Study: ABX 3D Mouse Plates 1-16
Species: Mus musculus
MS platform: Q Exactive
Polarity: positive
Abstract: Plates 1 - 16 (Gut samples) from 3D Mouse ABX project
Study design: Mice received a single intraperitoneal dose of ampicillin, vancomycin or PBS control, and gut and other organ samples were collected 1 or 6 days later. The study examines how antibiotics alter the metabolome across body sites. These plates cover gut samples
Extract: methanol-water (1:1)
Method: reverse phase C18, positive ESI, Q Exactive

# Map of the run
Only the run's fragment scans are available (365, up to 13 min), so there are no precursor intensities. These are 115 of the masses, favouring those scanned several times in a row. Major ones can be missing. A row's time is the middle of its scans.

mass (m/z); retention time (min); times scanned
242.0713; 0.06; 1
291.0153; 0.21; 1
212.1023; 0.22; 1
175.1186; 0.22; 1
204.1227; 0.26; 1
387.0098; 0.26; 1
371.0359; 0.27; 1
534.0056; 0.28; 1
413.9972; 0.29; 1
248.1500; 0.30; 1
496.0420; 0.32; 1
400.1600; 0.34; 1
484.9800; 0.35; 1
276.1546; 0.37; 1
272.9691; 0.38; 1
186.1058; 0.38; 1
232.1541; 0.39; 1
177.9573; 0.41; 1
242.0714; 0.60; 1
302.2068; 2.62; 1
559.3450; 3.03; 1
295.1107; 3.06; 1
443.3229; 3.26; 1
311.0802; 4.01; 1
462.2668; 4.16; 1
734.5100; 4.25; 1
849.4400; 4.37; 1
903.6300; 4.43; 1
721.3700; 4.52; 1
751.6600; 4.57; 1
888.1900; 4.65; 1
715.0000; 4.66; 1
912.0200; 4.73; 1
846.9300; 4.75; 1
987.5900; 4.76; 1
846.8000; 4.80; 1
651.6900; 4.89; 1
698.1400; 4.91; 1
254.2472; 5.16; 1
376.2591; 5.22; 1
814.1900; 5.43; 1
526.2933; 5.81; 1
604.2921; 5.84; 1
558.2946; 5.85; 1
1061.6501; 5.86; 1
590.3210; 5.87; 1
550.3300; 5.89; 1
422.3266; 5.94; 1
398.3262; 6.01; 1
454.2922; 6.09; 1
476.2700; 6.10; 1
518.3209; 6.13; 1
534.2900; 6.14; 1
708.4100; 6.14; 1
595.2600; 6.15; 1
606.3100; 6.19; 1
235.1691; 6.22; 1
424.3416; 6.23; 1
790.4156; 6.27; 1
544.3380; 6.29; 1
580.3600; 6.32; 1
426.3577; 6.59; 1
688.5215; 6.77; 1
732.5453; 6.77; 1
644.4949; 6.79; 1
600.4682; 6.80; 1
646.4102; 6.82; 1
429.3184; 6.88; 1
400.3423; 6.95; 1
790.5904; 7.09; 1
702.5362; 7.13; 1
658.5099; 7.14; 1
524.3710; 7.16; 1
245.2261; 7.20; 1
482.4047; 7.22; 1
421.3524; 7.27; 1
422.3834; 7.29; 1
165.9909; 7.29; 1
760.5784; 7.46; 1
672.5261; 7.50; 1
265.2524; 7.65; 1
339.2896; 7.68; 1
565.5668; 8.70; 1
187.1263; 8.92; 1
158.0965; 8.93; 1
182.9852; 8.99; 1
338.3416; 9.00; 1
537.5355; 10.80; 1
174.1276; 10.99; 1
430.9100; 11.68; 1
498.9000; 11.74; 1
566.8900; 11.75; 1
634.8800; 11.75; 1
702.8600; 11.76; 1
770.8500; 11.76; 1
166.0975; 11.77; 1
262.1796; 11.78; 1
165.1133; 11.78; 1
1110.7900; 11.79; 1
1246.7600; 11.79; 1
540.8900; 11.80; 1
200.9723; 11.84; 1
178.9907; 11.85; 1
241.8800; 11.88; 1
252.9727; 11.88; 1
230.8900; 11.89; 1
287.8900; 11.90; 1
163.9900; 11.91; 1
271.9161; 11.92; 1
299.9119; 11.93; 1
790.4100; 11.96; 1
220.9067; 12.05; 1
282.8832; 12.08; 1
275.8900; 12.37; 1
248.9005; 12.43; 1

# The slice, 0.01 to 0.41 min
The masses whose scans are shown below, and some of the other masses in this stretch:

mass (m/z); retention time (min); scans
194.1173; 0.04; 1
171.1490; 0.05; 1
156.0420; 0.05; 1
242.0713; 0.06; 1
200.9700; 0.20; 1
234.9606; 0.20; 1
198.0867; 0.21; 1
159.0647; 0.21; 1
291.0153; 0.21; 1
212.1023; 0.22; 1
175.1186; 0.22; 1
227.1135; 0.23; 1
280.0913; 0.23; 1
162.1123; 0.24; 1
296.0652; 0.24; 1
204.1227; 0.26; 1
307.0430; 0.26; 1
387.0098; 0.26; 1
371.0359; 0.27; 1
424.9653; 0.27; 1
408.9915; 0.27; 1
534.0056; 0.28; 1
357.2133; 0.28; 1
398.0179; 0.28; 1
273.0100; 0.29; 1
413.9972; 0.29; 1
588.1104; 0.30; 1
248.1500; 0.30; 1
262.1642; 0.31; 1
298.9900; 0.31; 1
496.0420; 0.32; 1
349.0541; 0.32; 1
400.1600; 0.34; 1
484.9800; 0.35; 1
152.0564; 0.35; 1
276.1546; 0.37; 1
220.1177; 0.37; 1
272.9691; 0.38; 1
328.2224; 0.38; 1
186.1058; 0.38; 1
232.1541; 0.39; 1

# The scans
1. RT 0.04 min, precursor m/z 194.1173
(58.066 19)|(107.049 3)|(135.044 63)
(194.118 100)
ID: Tentatively (4-carboxyphenyl)methyl-trimethylazanium, C[N+](C)(C)Cc1ccc(C(=O)O)cc1 (C11H16NO2, [M]+).
Peak formulas, by exact mass: m/z 194.118 C11H16NO2+ (precursor); m/z 135.044 C8H7O2+; m/z 107.049 C7H7O+; m/z 58.066 C3H8N+
Structure candidates for C11H16NO2 [M]+, most likely first: 58% (4-carboxyphenyl)methyl-trimethylazanium, C[N+](C)(C)Cc1ccc(C(=O)O)cc1; 6% (3-carboxyphenyl)methyl-trimethylazanium, C[N+](C)(C)Cc1cccc(C(=O)O)c1; 36% other

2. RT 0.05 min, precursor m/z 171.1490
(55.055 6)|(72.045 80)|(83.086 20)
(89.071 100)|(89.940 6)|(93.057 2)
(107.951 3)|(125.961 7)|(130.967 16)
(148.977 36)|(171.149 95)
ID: Tentatively 3-Cyclohexyl-1,1-dimethylurea, CN(C)C(=O)NC1CCCCC1 (C9H18N2O, [M+H]+).
Peak formulas, by exact mass: m/z 171.149 C9H19N2O+ (precursor); m/z 89.071 C3H9N2O+; m/z 83.086 C6H11+; m/z 72.045 C3H6NO+; m/z 55.055 C4H7+
Structure candidates for C9H18N2O [M+H]+, most likely first: 58% 3-Cyclohexyl-1,1-dimethylurea, CN(C)C(=O)NC1CCCCC1; 42% other

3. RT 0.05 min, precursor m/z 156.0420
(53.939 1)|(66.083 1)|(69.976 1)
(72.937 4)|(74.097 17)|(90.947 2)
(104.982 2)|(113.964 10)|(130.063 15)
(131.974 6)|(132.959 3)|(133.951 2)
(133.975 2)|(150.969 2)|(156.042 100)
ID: Reads as inorganic or metal-containing ion. A better scan would help confirm this.

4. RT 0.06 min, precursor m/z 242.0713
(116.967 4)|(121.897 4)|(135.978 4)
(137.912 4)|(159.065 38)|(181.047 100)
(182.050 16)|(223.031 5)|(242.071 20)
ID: Likely triacetin, CC(=O)OCC(COC(C)=O)OC(C)=O (C9H14O6, [M+Na]+). Likely class: Glycerolipids. The selected precursor is its M+1 isotope peak.

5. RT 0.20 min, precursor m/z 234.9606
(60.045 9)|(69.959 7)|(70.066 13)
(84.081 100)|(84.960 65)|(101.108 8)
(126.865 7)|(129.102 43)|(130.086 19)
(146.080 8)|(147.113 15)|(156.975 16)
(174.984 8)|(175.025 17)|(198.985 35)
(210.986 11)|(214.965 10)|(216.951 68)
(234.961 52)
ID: Reads as inorganic or metal-containing ion. A better scan would help confirm this.

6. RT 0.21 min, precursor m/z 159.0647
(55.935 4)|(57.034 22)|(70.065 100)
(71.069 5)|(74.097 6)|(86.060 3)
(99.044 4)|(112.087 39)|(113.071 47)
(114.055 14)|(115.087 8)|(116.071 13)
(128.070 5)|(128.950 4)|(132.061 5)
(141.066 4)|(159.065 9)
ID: Low-mass fragments fit 114.055 C5H8NO2+, 113.071 C5H9N2O+, 57.034 C3H5O+.

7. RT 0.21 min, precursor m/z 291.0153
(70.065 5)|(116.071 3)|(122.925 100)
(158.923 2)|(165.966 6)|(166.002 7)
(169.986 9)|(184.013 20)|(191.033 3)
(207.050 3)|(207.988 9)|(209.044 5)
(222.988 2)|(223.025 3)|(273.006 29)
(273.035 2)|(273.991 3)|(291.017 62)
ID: Precursor loses H2O to 273.006. Low-mass fragments fit 70.065 C4H8N+.

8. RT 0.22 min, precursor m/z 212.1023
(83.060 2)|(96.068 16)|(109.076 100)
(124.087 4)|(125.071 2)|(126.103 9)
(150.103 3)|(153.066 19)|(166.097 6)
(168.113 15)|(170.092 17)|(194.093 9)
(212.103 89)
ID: Likely N-Acetyl-3-methylhistidine, CC(=O)NC(Cc1cncn1C)C(=O)O (C9H13N3O3, [M+H]+).
Peak formulas, by exact mass: m/z 212.103 C9H14N3O3+ (precursor); m/z 194.093 C9H12N3O2+; m/z 170.092 C7H12N3O2+; m/z 168.113 C8H14N3O+; m/z 166.097 C8H12N3O+; m/z 153.066 C7H9N2O2+ (*C(Cc1cncn1C)C(=O)O); m/z 126.103 C6H12N3+; m/z 109.076 C6H9N2+
Structure candidates for C9H13N3O3 [M+H]+, most likely first: 71% N-Acetyl-3-methylhistidine, CC(=O)NC(Cc1cncn1C)C(=O)O; 7% N-Acetyl-1-methyl-histidine, CC(=O)NC(Cc1cn(C)cn1)C(=O)O; 22% other

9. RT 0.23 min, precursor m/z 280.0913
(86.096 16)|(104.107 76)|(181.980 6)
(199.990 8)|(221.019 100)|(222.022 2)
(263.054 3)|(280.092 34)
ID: Best structure, with high confidence: Glycero-3-phosphocholine, C[N+](C)(C)CCOP(=O)([O-])OCC(O)CO (C8H20NO6P, [M+Na]+).
Peak formulas, by exact mass: m/z 280.092 C8H20NNaO6P+ (precursor); m/z 221.019 C5H11NaO6P+ (*CCOP(=O)([O-])OCC(O)CO); m/z 104.107 C5H14NO+ choline; m/z 86.096 C5H12N+
Structure candidates for C8H20NO6P [M+Na]+, most likely first: 98% Glycero-3-phosphocholine, C[N+](C)(C)CCOP(=O)([O-])OCC(O)CO; 2% other

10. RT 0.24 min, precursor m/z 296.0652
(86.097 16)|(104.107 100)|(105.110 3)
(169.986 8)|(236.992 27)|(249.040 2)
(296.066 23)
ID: Comes out with scan 9, and the two masses fit one molecule, C8H20NO6P, as [M+Na]+ there and [M+K]+ here. Likely Glycero-3-phosphocholine, C[N+](C)(C)CCOP(=O)([O-])OCC(O)CO (C8H20NO6P, [M+K]+).
Peak formulas, by exact mass: m/z 296.066 C8H20KNO6P+ (precursor); m/z 236.992 C5H11KO6P+ (*CCOP(=O)([O-])OCC(O)CO); m/z 104.107 C5H14NO+ choline; m/z 86.097 C5H12N+
Structure candidates for C8H20NO6P [M+K]+, most likely first: 82% Glycero-3-phosphocholine, C[N+](C)(C)CCOP(=O)([O-])OCC(O)CO; 18% other

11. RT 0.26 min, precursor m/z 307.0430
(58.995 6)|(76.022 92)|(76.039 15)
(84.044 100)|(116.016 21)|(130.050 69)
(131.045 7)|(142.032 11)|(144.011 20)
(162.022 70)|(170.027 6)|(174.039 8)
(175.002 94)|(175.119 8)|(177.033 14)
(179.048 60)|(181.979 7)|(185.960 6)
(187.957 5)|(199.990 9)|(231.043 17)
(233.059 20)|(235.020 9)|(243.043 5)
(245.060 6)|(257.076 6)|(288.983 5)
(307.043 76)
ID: Precursor loses C5H8O4 to 175.002. Low-mass fragments fit 130.050 C5H8NO3+, 84.044 C4H6NO+, 76.039 C2H6NO2+. Often a marker: 84.044 (glutamate or glutamine fragment); isomers are possible.

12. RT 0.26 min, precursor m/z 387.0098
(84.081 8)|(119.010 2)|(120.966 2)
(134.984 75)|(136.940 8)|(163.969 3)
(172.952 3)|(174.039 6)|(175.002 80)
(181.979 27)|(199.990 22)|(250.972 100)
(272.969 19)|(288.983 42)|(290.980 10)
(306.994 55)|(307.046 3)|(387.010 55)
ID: Likely Inosine-5'-monophosphate, O=c1nc[nH]c2c1ncn2C1OC(COP(=O)(O)O)C(O)C1O (C10H13N4O8P, [M+K]+).
Peak formulas, by exact mass: m/z 387.010 C10H13KN4O8P+ (precursor); m/z 272.969 C9H5KN3O3P+•; m/z 250.972 C5H9KO7P+; m/z 174.039 C6H8NO5+; m/z 84.081 C5H10N+
Structure candidates for C10H13N4O8P [M+K]+, most likely first: 87% Inosine-5'-monophosphate, O=c1nc[nH]c2c1ncn2C1OC(COP(=O)(O)O)C(O)C1O; 13% other

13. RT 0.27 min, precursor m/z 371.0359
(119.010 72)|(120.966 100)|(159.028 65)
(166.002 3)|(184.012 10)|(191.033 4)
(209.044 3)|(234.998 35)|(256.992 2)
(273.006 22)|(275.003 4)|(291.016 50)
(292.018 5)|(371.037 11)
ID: Elutes with scan 12, and together they fit one molecule, C10H13N4O8P, as [M+K]+ there and [M+Na]+ here. Likely Inosine-5'-monophosphate, O=c1nc[nH]c2c1ncn2C1OC(COP(=O)(O)O)C(O)C1O (C10H13N4O8P, [M+Na]+).
Peak formulas, by exact mass: m/z 371.037 C10H13N4NaO8P+ (precursor); m/z 159.028 C5H4N4NaO+; m/z 119.010 C5H4NaO2+
Structure candidates for C10H13N4O8P [M+Na]+, most likely first: 71% Inosine-5'-monophosphate, O=c1nc[nH]c2c1ncn2C1OC(COP(=O)(O)O)C(O)C1O; 29% other

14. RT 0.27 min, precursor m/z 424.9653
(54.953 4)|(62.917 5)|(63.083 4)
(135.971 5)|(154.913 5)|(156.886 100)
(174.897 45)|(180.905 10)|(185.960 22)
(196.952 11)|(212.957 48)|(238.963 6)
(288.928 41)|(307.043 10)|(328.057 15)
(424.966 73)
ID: Reads as inorganic or metal-containing ion.

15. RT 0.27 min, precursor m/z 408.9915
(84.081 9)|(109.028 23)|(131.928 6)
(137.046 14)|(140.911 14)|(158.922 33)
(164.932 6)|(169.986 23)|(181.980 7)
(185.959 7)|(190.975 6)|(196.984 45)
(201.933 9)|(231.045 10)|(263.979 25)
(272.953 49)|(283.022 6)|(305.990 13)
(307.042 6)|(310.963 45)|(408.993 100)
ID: Ion formula C10H12KN4NaO8P+; adduct and structure open. Another ion of the same compound would help confirm this.
Peak formulas, by exact mass: m/z 408.993 C10H12KN4NaO8P+ (precursor); m/z 305.990 C9H11KNNaO5P+; m/z 283.022 C9H11NNaO6P+•; m/z 181.980 C3HN3NaO5+; m/z 169.986 C4H5KNO4+; m/z 137.046 C5H5N4O+; m/z 109.028 C6H5O2+; m/z 84.081 C5H10N+

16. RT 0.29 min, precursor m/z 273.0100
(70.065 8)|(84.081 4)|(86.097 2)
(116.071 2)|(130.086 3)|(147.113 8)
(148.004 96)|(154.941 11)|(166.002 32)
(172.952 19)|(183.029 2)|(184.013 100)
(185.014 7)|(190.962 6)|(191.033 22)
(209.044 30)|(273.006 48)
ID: Low-mass fragments fit 70.065 C4H8N+.

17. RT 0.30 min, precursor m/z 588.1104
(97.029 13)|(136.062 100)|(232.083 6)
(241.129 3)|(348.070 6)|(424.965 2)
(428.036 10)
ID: [M+H]+ of C17H27N5O14P2; probably CCOC1OC(COP(=O)(O)OP(=O)(O)OCC2OC(n3cnc4c(N)ncnc43)C(O)C2O)C(O)C1O or a near isomer.
Peak formulas, by exact mass: m/z 232.083 C10H10N5O2+; m/z 136.062 C5H6N5+; m/z 97.029 C5H5O2+

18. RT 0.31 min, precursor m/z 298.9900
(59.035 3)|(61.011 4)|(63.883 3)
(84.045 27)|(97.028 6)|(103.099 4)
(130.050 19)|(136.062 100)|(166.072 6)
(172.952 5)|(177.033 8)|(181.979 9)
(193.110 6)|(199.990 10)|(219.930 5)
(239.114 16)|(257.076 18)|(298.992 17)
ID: Low-mass fragments fit 97.028 C5H5O2+, 84.045 C4H6NO+. Often a marker: 84.045 (glutamate or glutamine fragment); isomers are possible.

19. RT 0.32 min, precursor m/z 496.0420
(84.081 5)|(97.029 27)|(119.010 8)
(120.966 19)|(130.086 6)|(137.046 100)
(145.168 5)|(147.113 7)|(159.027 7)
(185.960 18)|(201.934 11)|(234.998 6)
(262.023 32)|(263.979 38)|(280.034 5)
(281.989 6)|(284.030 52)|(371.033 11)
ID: Low-mass fragments fit 147.113 C6H15N2O2+, 137.046 C5H5N4O+, 130.086 C6H12NO2+, 97.029 C5H5O2+, 84.081 C5H10N+.

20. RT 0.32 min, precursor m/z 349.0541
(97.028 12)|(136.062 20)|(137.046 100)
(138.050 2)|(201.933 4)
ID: Comes out with scan 12, and the two masses fit one molecule, C10H13N4O8P, as [M+K]+ there and [M+H]+ here. Tentatively Inosine-5'-monophosphate, O=c1nc[nH]c2c1ncn2C1OC(COP(=O)(O)O)C(O)C1O (C10H13N4O8P, [M+H]+).
Peak formulas, by exact mass: m/z 137.046 C5H5N4O+; m/z 97.028 C5H5O2+
Structure candidates for C10H13N4O8P [M+H]+, most likely first: 68% Inosine-5'-monophosphate, O=c1nc[nH]c2c1ncn2C1OC(COP(=O)(O)O)C(O)C1O; 32% other

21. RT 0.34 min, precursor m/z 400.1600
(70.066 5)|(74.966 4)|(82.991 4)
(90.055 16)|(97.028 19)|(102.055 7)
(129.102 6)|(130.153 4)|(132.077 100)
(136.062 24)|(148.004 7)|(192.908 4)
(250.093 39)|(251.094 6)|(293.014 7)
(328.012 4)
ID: Low-mass fragments fit 136.062 C5H6N5+, 102.055 C4H8NO2+, 97.028 C5H5O2+, 90.055 C3H8NO2+, 70.066 C4H8N+. Often a marker: 136.062 (protonated adenine); isomers are possible.

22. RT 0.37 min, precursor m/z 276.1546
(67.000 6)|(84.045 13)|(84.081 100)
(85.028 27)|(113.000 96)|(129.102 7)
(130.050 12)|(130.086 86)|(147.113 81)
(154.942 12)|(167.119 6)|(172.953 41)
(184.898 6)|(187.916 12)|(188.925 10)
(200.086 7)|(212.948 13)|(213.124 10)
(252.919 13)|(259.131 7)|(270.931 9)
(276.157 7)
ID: [M+H]+ of C11H21N3O5; a weak lead is NC(CCCCNC(=O)CCC(N)C(=O)O)C(=O)O or something close to it.
Peak formulas, by exact mass: m/z 276.157 C11H22N3O5+ (precursor); m/z 213.124 C10H17N2O3+; m/z 147.113 C6H15N2O2+; m/z 130.086 C6H12NO2+; m/z 130.050 C5H8NO3+; m/z 129.102 C6H13N2O+; m/z 85.028 C4H5O2+; m/z 84.081 C5H10N+; m/z 84.045 C4H6NO+
Structure candidates for C11H21N3O5 [M+H]+, most likely first: 31% NC(CCCCNC(=O)CCC(N)C(=O)O)C(=O)O; 25% gamma-Glutamyllysine, NCCCCC(NC(=O)CCC(N)C(=O)O)C(=O)O; 44% other

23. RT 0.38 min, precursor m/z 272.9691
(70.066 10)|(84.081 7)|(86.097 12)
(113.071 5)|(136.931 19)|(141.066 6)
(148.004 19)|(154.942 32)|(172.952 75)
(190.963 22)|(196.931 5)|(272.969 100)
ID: Reads as inorganic or metal-containing ion.

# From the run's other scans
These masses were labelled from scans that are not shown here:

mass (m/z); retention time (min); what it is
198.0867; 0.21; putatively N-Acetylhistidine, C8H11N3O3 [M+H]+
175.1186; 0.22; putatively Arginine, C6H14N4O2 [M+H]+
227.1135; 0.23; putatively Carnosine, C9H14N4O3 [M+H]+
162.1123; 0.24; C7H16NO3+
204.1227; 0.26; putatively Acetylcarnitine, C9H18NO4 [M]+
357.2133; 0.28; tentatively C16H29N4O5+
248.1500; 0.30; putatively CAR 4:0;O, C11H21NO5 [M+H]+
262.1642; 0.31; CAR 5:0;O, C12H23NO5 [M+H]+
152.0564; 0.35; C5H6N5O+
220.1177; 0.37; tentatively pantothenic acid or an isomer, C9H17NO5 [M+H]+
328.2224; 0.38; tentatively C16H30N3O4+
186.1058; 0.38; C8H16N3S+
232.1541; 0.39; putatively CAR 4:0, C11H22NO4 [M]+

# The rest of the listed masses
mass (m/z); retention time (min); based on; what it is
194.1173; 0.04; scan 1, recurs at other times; tentatively (4-carboxyphenyl)methyl-trimethylazanium, C11H16NO2 [M]+, usually a lab contaminant (perhaps background, or a peak's tail)
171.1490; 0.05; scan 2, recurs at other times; tentatively 3-Cyclohexyl-1,1-dimethylurea, C9H18N2O [M+H]+ (perhaps background, or a peak's tail)
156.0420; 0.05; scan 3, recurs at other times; probably an inorganic or metal-containing ion (perhaps background, or a peak's tail)
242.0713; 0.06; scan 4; perhaps an isotope peak of C9H14NaO6+
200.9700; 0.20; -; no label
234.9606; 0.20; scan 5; probably an inorganic or metal-containing ion
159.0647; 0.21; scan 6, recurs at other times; no label (perhaps background, or a peak's tail)
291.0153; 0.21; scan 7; no label
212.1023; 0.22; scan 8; likely N-Acetyl-3-methylhistidine, C9H13N3O3 [M+H]+
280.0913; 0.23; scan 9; Glycero-3-phosphocholine, C8H20NO6P [M+Na]+
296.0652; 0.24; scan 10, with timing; probably [M+K]+ of the molecule that gives 280.0913 (Glycero-3-phosphocholine)
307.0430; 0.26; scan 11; no label
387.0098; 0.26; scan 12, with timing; probably [M+K]+ of the molecule that gives 371.0359 (likely Inosine-5'-monophosphate)
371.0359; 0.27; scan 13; likely Inosine-5'-monophosphate, C10H13N4O8P [M+Na]+
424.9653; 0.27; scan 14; probably an inorganic or metal-containing ion
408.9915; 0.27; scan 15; probably C10H12KN4NaO8P+
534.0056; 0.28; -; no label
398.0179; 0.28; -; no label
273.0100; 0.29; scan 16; no label
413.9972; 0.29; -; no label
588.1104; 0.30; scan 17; likely CCOC1OC(COP(=O)(O)OP(=O)(O)OCC2OC(n3cnc4c(N)ncnc43)C(O)C2O)C(O)C1O or an isomer, C17H27N5O14P2 [M+H]+
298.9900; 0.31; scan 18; no label
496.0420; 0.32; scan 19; no label
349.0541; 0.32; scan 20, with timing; probably [M+H]+ of the molecule that gives 371.0359 (likely Inosine-5'-monophosphate)
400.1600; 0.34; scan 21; no label
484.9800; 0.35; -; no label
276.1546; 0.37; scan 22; tentatively NC(CCCCNC(=O)CCC(N)C(=O)O)C(=O)O or an isomer, C11H21N3O5 [M+H]+
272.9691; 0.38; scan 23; probably an inorganic or metal-containing ion

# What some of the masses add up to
- At 0.23 min, 2 masses probably come from one molecule, Glycero-3-phosphocholine (C8H20NO6P): 280.0913 [M+Na]+ and 296.0652 [M+K]+.
- At 0.27 min, 3 masses probably come from one molecule, likely Inosine-5'-monophosphate (C10H13N4O8P): 371.0359 [M+Na]+, 349.0541 [M+H]+ and 387.0098 [M+K]+.